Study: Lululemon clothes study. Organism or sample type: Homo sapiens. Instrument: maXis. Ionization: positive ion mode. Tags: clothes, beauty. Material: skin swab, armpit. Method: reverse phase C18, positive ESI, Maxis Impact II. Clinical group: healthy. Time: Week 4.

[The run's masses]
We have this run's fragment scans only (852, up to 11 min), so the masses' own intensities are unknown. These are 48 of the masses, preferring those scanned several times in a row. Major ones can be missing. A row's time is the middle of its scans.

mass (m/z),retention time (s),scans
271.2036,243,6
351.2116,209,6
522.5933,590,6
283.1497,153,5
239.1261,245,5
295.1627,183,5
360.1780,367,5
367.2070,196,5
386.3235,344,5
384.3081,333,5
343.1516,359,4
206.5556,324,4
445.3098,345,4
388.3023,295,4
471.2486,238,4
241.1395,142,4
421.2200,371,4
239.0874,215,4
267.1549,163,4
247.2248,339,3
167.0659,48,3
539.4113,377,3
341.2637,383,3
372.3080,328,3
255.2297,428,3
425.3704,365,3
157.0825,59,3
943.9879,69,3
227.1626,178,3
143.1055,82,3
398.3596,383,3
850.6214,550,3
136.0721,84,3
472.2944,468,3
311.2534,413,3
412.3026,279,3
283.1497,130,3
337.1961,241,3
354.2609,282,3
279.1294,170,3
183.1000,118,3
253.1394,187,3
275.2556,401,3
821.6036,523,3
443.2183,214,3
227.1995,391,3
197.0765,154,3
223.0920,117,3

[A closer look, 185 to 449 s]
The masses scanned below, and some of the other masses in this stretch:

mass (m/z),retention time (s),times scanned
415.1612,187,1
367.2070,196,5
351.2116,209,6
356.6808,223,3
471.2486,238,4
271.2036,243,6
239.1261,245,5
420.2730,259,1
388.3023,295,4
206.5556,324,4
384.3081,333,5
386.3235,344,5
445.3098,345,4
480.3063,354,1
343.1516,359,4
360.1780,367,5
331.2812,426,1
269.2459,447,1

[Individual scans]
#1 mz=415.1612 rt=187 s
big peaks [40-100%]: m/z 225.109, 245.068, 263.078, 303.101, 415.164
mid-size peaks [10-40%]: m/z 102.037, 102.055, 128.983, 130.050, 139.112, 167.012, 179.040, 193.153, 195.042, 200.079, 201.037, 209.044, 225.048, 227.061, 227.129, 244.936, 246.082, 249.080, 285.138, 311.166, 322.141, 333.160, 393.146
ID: Small ions: 102.055 C4H8NO2+. Tentative formulas, best first: C20H23N4O6+, score 0.14. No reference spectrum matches.

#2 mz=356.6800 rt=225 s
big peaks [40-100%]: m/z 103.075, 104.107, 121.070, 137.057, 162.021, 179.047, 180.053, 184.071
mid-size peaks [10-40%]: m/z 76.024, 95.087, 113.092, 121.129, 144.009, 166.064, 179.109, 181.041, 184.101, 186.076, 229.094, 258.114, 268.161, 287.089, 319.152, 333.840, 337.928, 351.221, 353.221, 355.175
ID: Small ions: 104.107 C5H14NO+, 95.087 C7H11+. No formula scored well. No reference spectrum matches.

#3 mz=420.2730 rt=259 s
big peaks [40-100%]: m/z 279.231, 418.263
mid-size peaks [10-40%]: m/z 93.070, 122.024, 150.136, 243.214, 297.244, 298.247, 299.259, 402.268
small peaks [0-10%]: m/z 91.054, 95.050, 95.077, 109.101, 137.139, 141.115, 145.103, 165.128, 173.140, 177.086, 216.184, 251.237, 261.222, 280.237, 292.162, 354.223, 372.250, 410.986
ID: Ion formula probably C24H38NO5+. Estimated probability 0.57.
Annotated peaks:
  m/z 402.268 C24H36NO4+ (H2O lost)
  m/z 372.250 C23H34NO3+ (CH4O2 lost)
  m/z 354.223 C19H32NO5+ (C5H6 lost)
  m/z 299.259 C18H35O3+ (C6H3NO2 lost)
  m/z 297.244 C18H33O3+ (C6H5NO2 lost)
  m/z 279.231 C18H31O2+ (C6H7NO3 lost)
  m/z 261.222 C18H29O+ (C6H9NO4 lost)
  m/z 251.237 C17H31O+ (C7H7NO4 lost)
  m/z 165.128 C11H17O+
  m/z 145.103 C11H13+
  m/z 122.024 C6H4NO2+
  m/z 109.101 C8H13+
  m/z 95.050 C6H7O+
  m/z 93.070 C7H9+
  m/z 91.054 C7H7+

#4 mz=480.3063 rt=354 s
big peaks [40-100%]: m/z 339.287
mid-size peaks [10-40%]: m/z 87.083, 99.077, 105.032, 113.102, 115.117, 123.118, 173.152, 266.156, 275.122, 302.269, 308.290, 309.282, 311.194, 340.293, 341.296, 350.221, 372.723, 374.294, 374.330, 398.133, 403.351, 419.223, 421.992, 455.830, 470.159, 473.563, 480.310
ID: Ion formula probably C23H47NO7P+. Estimated probability 0.58.
Annotated peaks:
  m/z 480.310 C23H47NO7P+ (precursor)
  m/z 339.287 C21H39O3+ (C2H8NO4P lost)
  m/z 309.282 C20H37O2+ (C3H10NO5P lost)
  m/z 302.269 C17H36NO3+ (C6H11O4P lost)
  m/z 173.152 C10H21O2+
  m/z 123.118 C9H15+
  m/z 105.032 C7H5O+

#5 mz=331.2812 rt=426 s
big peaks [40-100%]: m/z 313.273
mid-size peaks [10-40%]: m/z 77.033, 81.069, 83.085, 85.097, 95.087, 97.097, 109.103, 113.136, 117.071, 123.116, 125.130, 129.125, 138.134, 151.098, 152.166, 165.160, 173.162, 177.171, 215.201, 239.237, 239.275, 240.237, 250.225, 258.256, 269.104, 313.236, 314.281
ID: Ion formula probably C19H39O4+. Much of the strong signal is not assigned to this ion.

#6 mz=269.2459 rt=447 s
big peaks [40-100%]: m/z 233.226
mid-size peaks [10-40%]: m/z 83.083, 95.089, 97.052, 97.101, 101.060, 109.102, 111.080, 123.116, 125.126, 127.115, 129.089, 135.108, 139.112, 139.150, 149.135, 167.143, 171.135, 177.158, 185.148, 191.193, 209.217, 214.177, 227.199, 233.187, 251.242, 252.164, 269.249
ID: Ion formula probably C17H33O2+. A better scan would help confirm this. Much of the strong signal is not assigned to this ion.

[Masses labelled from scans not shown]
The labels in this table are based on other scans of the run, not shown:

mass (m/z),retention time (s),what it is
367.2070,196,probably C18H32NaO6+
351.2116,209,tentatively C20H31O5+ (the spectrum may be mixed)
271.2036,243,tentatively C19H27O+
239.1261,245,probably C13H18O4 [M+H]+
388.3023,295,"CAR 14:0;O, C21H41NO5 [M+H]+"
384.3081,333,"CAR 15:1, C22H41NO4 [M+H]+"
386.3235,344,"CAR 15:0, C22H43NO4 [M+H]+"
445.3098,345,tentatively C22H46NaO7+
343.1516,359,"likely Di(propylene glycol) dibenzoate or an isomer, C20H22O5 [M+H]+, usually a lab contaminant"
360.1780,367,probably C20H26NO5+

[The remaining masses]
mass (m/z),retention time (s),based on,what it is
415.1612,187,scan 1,unassigned
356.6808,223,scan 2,unassigned
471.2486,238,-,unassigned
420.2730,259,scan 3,tentatively C24H38NO5+
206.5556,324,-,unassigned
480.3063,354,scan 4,tentatively C23H47NO7P+
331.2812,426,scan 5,tentatively C19H39O4+ (the spectrum may be mixed)
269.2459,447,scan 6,tentatively C17H33O2+ (the spectrum may be mixed)